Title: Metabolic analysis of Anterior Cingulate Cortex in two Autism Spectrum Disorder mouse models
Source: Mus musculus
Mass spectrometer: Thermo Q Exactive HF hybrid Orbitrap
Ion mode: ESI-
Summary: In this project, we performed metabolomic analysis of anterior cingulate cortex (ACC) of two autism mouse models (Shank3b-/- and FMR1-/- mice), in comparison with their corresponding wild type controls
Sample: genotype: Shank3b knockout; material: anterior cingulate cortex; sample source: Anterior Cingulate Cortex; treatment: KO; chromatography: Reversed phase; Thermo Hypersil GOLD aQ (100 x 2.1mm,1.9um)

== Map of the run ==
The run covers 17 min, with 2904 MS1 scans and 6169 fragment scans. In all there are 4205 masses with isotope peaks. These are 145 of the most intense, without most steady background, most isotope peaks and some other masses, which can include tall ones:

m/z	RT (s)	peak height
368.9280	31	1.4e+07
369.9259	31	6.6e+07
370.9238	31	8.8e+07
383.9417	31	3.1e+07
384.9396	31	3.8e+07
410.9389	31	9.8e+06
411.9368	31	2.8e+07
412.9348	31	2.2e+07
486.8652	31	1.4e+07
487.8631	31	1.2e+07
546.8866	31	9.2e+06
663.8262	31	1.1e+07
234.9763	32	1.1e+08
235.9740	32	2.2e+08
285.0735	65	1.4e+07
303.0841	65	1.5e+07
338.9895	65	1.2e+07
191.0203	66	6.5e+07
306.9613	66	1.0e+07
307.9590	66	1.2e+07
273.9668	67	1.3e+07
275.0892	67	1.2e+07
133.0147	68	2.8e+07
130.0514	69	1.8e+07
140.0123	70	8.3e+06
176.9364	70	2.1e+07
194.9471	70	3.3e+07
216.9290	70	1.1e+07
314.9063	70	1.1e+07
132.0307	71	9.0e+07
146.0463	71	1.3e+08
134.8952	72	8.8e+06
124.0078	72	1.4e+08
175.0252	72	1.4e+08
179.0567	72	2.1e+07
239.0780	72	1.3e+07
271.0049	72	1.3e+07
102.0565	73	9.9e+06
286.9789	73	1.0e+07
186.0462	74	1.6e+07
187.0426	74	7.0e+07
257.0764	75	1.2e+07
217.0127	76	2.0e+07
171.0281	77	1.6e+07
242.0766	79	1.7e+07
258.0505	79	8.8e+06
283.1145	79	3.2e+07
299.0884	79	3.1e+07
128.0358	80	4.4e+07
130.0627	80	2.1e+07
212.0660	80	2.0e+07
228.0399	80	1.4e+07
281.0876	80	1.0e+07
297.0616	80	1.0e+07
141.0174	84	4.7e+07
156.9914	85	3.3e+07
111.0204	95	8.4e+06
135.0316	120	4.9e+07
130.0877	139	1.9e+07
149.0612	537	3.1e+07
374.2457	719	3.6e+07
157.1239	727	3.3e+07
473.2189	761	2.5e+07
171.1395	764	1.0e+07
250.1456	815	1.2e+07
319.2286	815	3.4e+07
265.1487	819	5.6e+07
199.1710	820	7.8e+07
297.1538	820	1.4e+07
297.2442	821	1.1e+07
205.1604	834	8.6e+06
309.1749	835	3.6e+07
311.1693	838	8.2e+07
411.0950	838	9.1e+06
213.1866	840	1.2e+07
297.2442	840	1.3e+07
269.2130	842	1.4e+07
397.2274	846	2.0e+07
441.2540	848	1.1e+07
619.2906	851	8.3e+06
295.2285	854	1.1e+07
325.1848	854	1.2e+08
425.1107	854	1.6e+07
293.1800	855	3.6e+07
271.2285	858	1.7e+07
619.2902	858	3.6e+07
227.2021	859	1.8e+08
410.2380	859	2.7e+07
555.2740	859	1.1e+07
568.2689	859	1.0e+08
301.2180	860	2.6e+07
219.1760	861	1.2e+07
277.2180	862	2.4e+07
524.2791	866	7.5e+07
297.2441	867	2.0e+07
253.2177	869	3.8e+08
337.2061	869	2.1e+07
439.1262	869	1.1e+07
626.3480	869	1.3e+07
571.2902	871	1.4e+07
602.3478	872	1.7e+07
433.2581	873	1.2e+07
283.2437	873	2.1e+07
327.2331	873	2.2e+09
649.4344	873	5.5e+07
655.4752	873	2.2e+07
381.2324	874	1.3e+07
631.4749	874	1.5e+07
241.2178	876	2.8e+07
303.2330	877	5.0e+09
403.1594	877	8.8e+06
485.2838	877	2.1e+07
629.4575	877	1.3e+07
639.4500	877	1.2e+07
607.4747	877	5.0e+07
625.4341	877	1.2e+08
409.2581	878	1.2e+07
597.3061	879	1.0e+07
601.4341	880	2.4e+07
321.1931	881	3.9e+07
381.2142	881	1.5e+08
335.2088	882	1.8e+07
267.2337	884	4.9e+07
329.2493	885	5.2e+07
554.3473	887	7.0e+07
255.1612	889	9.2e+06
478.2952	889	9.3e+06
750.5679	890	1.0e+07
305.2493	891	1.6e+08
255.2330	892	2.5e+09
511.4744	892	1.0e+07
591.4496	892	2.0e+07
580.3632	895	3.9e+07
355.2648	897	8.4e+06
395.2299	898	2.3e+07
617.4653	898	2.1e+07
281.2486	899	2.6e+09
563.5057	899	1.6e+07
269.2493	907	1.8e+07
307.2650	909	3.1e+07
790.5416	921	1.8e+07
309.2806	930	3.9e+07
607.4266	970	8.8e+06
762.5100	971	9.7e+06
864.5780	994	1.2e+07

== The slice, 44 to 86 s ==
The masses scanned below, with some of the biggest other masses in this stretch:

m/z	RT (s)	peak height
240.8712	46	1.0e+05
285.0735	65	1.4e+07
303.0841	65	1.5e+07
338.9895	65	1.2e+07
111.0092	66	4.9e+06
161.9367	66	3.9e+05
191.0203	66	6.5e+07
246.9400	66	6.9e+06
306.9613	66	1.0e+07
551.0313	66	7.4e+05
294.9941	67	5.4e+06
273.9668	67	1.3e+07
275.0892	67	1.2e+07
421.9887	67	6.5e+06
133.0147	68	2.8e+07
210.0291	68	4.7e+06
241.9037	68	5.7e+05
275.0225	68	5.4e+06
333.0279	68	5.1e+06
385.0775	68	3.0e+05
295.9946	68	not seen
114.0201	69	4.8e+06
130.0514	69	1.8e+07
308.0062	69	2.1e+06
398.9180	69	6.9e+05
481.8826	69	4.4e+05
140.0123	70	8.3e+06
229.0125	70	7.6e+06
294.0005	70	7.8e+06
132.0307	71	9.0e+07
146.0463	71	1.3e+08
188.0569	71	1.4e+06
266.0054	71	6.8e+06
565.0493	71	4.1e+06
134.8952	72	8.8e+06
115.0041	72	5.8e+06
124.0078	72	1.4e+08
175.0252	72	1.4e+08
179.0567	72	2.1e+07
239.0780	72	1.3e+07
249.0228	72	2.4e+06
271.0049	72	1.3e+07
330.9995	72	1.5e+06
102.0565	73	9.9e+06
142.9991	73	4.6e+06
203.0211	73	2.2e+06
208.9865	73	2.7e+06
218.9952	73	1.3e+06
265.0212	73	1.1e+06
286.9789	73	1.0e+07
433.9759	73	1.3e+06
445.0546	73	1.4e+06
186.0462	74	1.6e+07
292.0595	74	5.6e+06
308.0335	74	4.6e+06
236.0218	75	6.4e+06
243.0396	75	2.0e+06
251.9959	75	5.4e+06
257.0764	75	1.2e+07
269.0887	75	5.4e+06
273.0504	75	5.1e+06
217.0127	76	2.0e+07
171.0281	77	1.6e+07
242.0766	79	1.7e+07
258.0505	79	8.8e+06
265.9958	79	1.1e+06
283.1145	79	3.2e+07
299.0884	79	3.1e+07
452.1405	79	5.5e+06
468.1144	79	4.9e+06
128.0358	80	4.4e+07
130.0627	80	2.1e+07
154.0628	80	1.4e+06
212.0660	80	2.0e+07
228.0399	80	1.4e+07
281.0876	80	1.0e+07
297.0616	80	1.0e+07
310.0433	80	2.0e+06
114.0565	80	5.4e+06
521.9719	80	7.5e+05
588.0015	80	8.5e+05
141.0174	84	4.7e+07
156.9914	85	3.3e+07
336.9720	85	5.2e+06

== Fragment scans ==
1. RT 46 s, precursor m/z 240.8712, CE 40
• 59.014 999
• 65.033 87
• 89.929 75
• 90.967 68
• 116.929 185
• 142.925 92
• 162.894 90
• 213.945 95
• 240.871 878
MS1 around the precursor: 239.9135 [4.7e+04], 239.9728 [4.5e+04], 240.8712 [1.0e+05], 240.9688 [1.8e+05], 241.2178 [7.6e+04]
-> Reads as inorganic or metal-containing ion. Estimated probability 0.80. The spectrum may be mixed.

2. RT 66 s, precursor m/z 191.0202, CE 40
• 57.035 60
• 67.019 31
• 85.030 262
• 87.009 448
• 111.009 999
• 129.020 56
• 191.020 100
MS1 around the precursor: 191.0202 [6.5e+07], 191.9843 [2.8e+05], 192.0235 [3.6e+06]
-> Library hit: Citric acid; C6H8O7; [M-H]-; O=C(O)CC(O)(CC(=O)O)C(=O)O.
Fragment ions:
  m/z 191.020 precursor
  m/z 129.020 C5H5O4- (CH2O3 lost)
  m/z 111.009 C5H3O3- (CH4O4 lost)
  m/z 87.009 C3H3O3-
  m/z 85.030 C4H5O2-
  m/z 57.035 C3H5O-

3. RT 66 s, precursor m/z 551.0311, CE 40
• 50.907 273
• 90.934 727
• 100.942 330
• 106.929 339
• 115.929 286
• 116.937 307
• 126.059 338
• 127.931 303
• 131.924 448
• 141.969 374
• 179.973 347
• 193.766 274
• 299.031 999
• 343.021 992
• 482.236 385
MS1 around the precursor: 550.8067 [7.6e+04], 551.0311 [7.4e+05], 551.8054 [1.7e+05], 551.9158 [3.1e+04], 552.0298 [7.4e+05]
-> Reads as inorganic or metal-containing ion. Estimated probability 0.65.

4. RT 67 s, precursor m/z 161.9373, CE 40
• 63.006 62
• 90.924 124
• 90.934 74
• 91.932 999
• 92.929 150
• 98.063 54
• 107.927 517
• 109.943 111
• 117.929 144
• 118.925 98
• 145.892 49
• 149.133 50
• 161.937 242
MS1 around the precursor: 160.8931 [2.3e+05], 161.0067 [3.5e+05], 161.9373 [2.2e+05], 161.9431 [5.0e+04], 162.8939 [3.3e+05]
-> Reads as inorganic or metal-containing ion. Estimated probability 0.65.

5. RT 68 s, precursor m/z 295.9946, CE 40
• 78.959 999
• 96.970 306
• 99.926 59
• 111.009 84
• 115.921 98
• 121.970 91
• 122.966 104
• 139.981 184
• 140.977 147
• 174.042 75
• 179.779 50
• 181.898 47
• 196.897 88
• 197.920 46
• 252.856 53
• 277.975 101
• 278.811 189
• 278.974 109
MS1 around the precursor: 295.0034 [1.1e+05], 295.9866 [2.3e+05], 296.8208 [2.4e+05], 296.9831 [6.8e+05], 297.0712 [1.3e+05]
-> Reads as inorganic or metal-containing ion. Estimated probability 0.65.

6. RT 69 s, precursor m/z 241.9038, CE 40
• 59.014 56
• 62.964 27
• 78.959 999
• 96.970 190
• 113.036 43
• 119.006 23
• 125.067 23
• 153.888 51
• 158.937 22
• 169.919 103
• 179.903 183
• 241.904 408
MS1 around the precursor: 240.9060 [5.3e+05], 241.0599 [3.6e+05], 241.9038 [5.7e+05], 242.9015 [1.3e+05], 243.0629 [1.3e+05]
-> Reads as inorganic or metal-containing ion. Estimated probability 0.65.

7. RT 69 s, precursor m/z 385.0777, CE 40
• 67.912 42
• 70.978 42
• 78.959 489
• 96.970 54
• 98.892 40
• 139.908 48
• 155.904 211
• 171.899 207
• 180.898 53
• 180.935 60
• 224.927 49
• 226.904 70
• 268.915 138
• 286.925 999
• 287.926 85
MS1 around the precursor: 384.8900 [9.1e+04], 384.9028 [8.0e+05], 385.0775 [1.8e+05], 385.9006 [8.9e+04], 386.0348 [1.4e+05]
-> Reads as inorganic or metal-containing ion. Estimated probability 0.65. The spectrum may be mixed.

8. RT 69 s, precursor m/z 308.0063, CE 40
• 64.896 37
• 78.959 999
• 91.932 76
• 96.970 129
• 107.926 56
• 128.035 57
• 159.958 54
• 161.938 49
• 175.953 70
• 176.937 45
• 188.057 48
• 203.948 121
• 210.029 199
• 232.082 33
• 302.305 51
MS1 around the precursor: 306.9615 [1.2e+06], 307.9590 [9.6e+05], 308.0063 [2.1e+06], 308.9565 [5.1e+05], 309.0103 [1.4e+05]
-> Reads as inorganic or metal-containing ion. Estimated probability 0.65.

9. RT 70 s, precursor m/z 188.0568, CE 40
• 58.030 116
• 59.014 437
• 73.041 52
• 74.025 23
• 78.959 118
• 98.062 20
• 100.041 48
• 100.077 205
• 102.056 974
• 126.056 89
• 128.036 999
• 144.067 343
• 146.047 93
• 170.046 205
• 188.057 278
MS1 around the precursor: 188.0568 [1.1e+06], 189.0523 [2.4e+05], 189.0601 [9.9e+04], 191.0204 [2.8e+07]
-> Neutral formula C7H11NO5 ([M-H]-); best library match N-acetyl-dl-glutamic acid, SMILES N(=C(C)O)C(CCC(=O)O)C(=O)O. Belongs to Carboxylic acids and derivatives.
Fragment ions:
  m/z 188.057 precursor
  m/z 170.046 C7H8NO4- (H2O lost)
  m/z 146.047 C5H8NO4- (C2H2O lost)
  m/z 144.067 C6H10NO3- (CO2 lost)
  m/z 128.036 C5H6NO3- (*CC(N=C(C)O)C(=O)O)
  m/z 126.056 C6H8NO2- (CH2O3 lost)
  m/z 102.056 C4H8NO2- (C3H2O3 lost)
  m/z 100.077 C5H10NO- (C2O4 lost)
  m/z 100.041 C4H6NO2- (C3H4O3 lost)
  m/z 59.014 C2H3O2- acetate or sugar cross-ring ion
  m/z 58.030 C2H4NO-

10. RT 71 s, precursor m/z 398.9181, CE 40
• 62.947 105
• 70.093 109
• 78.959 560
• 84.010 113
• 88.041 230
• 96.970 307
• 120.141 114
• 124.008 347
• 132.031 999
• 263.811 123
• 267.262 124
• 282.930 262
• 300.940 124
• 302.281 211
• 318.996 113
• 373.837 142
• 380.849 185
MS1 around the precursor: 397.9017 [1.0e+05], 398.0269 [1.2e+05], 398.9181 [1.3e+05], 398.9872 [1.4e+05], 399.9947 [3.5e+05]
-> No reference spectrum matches. Formula: undetermined. The spectrum may be mixed.

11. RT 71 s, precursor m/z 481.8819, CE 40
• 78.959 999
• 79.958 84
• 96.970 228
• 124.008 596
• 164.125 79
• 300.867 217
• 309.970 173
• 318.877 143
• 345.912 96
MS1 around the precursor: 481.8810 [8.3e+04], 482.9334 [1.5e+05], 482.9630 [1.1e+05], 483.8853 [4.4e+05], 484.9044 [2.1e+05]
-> Reads as inorganic or metal-containing ion. Estimated probability 0.65.

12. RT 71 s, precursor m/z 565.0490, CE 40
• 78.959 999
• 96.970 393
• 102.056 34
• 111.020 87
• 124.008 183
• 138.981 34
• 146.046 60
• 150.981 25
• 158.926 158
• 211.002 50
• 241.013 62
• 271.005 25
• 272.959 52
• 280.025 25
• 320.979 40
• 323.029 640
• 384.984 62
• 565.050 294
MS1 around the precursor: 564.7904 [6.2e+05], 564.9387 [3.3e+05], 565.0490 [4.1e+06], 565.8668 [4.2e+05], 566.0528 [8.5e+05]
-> Putatively Uridine diphosphate glucose (C15H24N2O17P2, [M-H]-): O=c1ccn(C2OC(COP(=O)(O)OP(=O)(O)OC3OC(CO)C(O)C(O)C3O)C(O)C2O)c(=O)[nH]1 No standard was run, so an isomer is possible. Class: Nucleosides, nucleotides, and analogues > Pyrimidine nucleotides.
Fragment ions:
  m/z 565.050 precursor
  m/z 384.984 C9H11N2O11P2-
  m/z 323.029 C9H12N2O9P-
  m/z 241.013 C6H10O8P-
  m/z 211.002 C5H8O7P-
  m/z 150.981 C3H4O5P-
  m/z 138.981 C2H4O5P-
  m/z 111.020 C4H3N2O2-
  m/z 96.970 H2O4P-
  m/z 78.959 O3P-

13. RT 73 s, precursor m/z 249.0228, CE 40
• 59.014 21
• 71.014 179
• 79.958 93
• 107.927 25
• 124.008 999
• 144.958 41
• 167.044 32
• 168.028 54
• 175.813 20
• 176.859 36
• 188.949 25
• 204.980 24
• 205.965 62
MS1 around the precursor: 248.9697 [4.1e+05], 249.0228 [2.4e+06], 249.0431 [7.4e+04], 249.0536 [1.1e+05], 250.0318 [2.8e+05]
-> Composition C4H13N2O6S2-; not identified further. Estimated probability 0.92.
Fragment ions:
  m/z 124.008 C2H6NO3S-
  m/z 71.014 C3H3O2-

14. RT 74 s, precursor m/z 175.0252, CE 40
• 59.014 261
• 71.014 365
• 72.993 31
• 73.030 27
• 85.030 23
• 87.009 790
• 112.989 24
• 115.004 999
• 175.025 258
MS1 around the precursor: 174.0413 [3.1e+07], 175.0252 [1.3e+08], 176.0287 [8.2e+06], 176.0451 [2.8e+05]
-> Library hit: Ascorbic acid; C6H8O6; [M-H]-; O=C1OC(C(O)CO)C(O)=C1O. Alternative with the same formula: OCC(O)c1oc(O)c(O)c1O. Class: Organoheterocyclic compounds / Dihydrofurans.
Fragment ions:
  m/z 175.025 precursor
  m/z 115.004 C4H3O4- (C2H4O2 lost)
  m/z 112.989 C4HO4- (C2H6O2 lost)
  m/z 87.009 C3H3O3- (C3H4O3 lost)
  m/z 85.030 C4H5O2- (C2H2O4 lost)
  m/z 73.030 C3H5O2-
  m/z 72.993 C2HO3-
  m/z 71.014 C3H3O2-
  m/z 59.014 C2H3O2-

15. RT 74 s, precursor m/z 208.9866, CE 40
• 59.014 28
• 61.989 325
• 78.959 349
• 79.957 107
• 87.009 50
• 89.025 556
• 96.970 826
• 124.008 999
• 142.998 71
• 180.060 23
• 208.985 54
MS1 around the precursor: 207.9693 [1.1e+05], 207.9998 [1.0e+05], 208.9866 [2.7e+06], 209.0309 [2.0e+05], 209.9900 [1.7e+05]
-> Composition C6H6ClO6-; not identified further. Another ion of the same compound would help confirm this. Estimated probability 0.91.
Fragment ions:
  m/z 208.985 precursor
  m/z 142.998 C5H3O5- (CH3ClO lost)
  m/z 96.970 CH2ClO3-
  m/z 89.025 C3H5O3-
  m/z 87.009 C3H3O3-
  m/z 78.959 CClO2-

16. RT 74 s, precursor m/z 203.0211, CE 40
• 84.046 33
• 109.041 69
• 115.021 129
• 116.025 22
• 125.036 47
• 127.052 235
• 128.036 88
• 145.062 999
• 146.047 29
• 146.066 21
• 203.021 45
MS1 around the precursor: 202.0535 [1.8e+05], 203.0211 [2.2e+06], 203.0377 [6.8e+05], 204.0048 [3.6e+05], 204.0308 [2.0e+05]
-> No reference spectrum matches. Formula: undetermined.

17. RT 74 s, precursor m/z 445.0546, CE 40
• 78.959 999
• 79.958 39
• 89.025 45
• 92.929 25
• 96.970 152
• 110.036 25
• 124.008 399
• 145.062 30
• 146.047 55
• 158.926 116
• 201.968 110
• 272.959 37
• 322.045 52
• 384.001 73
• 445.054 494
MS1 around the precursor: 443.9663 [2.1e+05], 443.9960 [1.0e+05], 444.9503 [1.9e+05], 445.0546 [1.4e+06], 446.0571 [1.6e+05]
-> Formula C11H20N4O11P2, ion [M-H]-. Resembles Cdp-ethanolamine (NCCOP(=O)(O)OP(=O)(O)OCC1OC(n2ccc(N)nc2=O)C(O)C1O) but not peak for peak; possibly an isomer. Compound class: Nucleosides, nucleotides, and analogues > Pyrimidine nucleotides.
Fragment ions:
  m/z 445.054 precursor
  m/z 384.001 C9H12N3O10P2- (C2H7NO lost)
  m/z 322.045 C9H13N3O8P-
  m/z 201.968 C2H6NO6P2-
  m/z 110.036 C4H4N3O-
  m/z 96.970 H2O4P-
  m/z 78.959 O3P-

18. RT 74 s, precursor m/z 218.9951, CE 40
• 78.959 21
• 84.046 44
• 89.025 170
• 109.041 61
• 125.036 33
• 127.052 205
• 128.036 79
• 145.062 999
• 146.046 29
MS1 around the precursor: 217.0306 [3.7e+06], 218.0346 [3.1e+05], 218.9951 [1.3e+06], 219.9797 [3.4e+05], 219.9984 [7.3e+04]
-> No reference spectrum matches. Formula: undetermined.

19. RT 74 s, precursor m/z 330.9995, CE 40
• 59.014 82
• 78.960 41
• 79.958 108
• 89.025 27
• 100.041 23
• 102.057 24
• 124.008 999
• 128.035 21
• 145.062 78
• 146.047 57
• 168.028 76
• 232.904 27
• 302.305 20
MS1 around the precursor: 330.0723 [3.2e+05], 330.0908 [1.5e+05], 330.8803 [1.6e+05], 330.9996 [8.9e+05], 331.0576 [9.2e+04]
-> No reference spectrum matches. Formula: undetermined.

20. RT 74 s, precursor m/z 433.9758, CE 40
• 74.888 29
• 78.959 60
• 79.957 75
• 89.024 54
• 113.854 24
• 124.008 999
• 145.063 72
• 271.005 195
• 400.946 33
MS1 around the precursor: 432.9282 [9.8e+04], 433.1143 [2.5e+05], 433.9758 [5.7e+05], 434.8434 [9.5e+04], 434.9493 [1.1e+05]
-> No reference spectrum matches. Formula: undetermined.

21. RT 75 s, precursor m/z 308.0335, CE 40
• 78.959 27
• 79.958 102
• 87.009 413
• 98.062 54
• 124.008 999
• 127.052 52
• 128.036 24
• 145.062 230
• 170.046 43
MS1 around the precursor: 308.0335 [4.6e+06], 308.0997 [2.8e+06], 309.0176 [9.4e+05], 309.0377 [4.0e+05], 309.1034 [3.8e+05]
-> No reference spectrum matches. Formula: undetermined.

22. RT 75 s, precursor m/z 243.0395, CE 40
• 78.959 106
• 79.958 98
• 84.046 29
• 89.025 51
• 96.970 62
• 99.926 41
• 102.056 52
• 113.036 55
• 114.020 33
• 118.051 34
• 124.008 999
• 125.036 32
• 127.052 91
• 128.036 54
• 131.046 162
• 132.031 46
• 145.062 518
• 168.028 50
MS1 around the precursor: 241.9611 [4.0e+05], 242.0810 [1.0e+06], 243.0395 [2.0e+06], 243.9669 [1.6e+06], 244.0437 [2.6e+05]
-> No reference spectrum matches. Formula: undetermined. Precursor loses H3PO4 to 145.062.

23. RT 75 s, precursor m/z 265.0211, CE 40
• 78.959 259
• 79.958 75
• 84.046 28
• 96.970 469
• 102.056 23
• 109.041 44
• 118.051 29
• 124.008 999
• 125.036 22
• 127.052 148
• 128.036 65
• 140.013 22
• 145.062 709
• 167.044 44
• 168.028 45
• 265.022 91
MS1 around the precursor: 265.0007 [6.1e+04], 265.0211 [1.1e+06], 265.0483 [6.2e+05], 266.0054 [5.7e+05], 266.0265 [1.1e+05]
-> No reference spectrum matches. Formula: undetermined.

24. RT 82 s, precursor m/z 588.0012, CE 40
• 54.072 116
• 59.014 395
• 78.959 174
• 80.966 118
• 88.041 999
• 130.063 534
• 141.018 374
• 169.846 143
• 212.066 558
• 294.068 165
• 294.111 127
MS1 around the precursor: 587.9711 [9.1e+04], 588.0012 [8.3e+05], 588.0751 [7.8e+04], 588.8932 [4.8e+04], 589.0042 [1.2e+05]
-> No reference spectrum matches. Formula: undetermined.

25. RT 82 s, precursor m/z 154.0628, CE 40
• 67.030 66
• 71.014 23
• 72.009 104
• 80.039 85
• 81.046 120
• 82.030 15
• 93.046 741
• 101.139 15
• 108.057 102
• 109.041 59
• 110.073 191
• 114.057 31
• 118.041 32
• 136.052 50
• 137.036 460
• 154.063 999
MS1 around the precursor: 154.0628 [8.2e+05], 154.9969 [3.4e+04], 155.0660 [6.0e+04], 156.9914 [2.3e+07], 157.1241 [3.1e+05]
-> histidine, C6H9N3O2, [M-H]-, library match (level 2). SMILES NC(Cc1c[nH]cn1)C(=O)O.
Fragment ions:
  m/z 154.063 precursor
  m/z 137.036 C6H5N2O2- (NH3 lost)
  m/z 136.052 C6H6N3O- (H2O lost)
  m/z 118.041 C6H4N3- (2 H2O lost)
  m/z 110.073 C5H8N3- (CO2 lost)
  m/z 109.041 C5H5N2O- (CH3NO lost)
  m/z 108.057 C5H6N3- (CH2O2 lost)
  m/z 93.046 C5H5N2- (CH3NO2 lost)
  m/z 81.046 C4H5N2- (*Cc1c[nH]cn1)
  m/z 80.039 C4H4N2-•
  m/z 72.009 C2H2NO2- (C4H6N2 lost)
  m/z 67.030 C3H3N2- (C3H5NO2 lost)

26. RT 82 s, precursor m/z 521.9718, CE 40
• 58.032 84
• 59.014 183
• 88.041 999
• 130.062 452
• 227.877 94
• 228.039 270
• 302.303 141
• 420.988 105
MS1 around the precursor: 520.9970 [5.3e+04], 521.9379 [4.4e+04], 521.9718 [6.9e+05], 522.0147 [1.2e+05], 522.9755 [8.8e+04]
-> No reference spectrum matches. Formula: undetermined.

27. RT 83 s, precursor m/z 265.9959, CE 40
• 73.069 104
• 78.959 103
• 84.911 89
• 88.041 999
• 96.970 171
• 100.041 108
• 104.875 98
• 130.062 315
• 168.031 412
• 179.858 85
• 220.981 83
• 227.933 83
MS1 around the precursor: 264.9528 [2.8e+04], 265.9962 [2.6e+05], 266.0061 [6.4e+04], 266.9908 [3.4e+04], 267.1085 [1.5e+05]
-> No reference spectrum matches. Formula: undetermined.

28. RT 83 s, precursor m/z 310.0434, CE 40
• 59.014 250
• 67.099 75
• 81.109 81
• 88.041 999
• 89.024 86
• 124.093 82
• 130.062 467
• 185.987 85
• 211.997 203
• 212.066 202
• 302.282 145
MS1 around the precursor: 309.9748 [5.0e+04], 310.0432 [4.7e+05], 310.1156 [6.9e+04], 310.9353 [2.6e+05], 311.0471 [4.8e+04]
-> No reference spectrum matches. Formula: undetermined. Precursor loses H3PO4 to 212.066.

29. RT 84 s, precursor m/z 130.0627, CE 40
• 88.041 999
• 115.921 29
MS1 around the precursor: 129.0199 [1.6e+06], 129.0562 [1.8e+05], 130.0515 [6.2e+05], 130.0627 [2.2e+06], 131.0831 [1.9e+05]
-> C4H8N3O2-; most likely C4H9N3O2 as [M-H]-. No structure assigned. Estimated probability 0.81.
Fragment ions:
  m/z 88.041 C3H6NO2- (CH2N2 lost)
Structure candidates for C4H9N3O2 [M-H]-, most likely first:
  Creatine, CN(CC(=O)O)C(=N)N 0.14
  something else 0.86

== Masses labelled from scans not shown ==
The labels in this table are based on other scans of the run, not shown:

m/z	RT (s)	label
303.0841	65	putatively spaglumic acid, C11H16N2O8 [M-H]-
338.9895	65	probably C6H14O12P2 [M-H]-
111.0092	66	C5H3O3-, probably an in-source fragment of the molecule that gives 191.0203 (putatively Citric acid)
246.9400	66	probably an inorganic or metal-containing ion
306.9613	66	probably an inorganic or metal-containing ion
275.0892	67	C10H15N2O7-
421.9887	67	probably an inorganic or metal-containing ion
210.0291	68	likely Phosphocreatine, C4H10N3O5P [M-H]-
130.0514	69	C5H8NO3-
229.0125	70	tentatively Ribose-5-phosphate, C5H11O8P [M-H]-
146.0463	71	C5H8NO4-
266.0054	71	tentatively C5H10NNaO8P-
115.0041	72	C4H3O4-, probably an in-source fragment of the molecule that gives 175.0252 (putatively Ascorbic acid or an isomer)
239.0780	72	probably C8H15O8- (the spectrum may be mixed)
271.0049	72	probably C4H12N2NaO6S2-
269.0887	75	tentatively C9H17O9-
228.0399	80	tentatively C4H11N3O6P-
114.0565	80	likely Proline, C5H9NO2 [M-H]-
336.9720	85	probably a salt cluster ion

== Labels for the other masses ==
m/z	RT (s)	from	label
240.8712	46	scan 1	probably an inorganic or metal-containing ion
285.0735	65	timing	probably [M-H-H2O]- of the molecule that gives 303.0841 (putatively spaglumic acid)
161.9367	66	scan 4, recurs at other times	probably an inorganic or metal-containing ion (perhaps background, or a peak's tail)
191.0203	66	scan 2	putatively Citric acid, C6H8O7 [M-H]-
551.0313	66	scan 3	probably an inorganic or metal-containing ion
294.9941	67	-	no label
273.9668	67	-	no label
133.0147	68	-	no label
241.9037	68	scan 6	probably an inorganic or metal-containing ion
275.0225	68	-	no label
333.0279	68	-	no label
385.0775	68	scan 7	probably an inorganic or metal-containing ion
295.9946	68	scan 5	probably an inorganic or metal-containing ion (not in the survey scan, so doubtful)
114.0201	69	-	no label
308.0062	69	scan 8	probably an inorganic or metal-containing ion
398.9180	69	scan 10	no label
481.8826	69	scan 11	probably an inorganic or metal-containing ion
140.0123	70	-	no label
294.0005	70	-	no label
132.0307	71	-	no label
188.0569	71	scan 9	putatively N-acetyl-dl-glutamic acid, C7H11NO5 [M-H]-
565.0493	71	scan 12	putatively Uridine diphosphate glucose or an isomer, C15H24N2O17P2 [M-H]-
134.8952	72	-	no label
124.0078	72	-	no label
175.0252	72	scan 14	putatively Ascorbic acid or an isomer, C6H8O6 [M-H]-
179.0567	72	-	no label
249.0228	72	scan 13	C4H13N2O6S2-
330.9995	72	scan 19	no label
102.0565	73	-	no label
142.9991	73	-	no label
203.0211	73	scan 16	no label
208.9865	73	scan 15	probably C6H6ClO6-
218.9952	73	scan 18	no label
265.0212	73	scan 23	no label
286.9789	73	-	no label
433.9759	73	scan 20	no label
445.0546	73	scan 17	tentatively Cdp-ethanolamine or an isomer, C11H20N4O11P2 [M-H]-
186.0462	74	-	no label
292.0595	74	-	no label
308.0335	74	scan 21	no label
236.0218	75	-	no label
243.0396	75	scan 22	no label
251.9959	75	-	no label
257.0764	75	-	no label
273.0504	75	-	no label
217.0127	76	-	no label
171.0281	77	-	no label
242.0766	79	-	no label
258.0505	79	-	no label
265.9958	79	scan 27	no label
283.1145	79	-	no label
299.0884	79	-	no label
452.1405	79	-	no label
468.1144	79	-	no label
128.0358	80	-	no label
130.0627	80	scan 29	probably C4H9N3O2 [M-H]-
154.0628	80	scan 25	putatively histidine, C6H9N3O2 [M-H]-
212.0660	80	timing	probably [M-H+CH3COONa]- of the molecule that gives 130.0627 (C4H9N3O2)
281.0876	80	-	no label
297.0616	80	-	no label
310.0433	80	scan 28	no label
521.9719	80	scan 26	no label
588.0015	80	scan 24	no label
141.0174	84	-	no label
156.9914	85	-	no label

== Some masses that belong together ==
- At 65 s, 2 masses probably come from one molecule, putatively spaglumic acid (C11H16N2O8): 303.0841 [M-H]- and 285.0735 [M-H-H2O]-.
- At 66 s, 2 masses probably come from one molecule, putatively Citric acid (C6H8O7): 191.0203 [M-H]- and 111.0092 fragment.
- At 72 s, 2 masses probably come from one molecule, putatively Ascorbic acid or an isomer (C6H8O6): 175.0252 [M-H]- and 115.0041 fragment.
- At 80 s, 2 masses probably come from one molecule, C4H9N3O2: 130.0627 [M-H]- and 212.0660 [M-H+CH3COONa]-.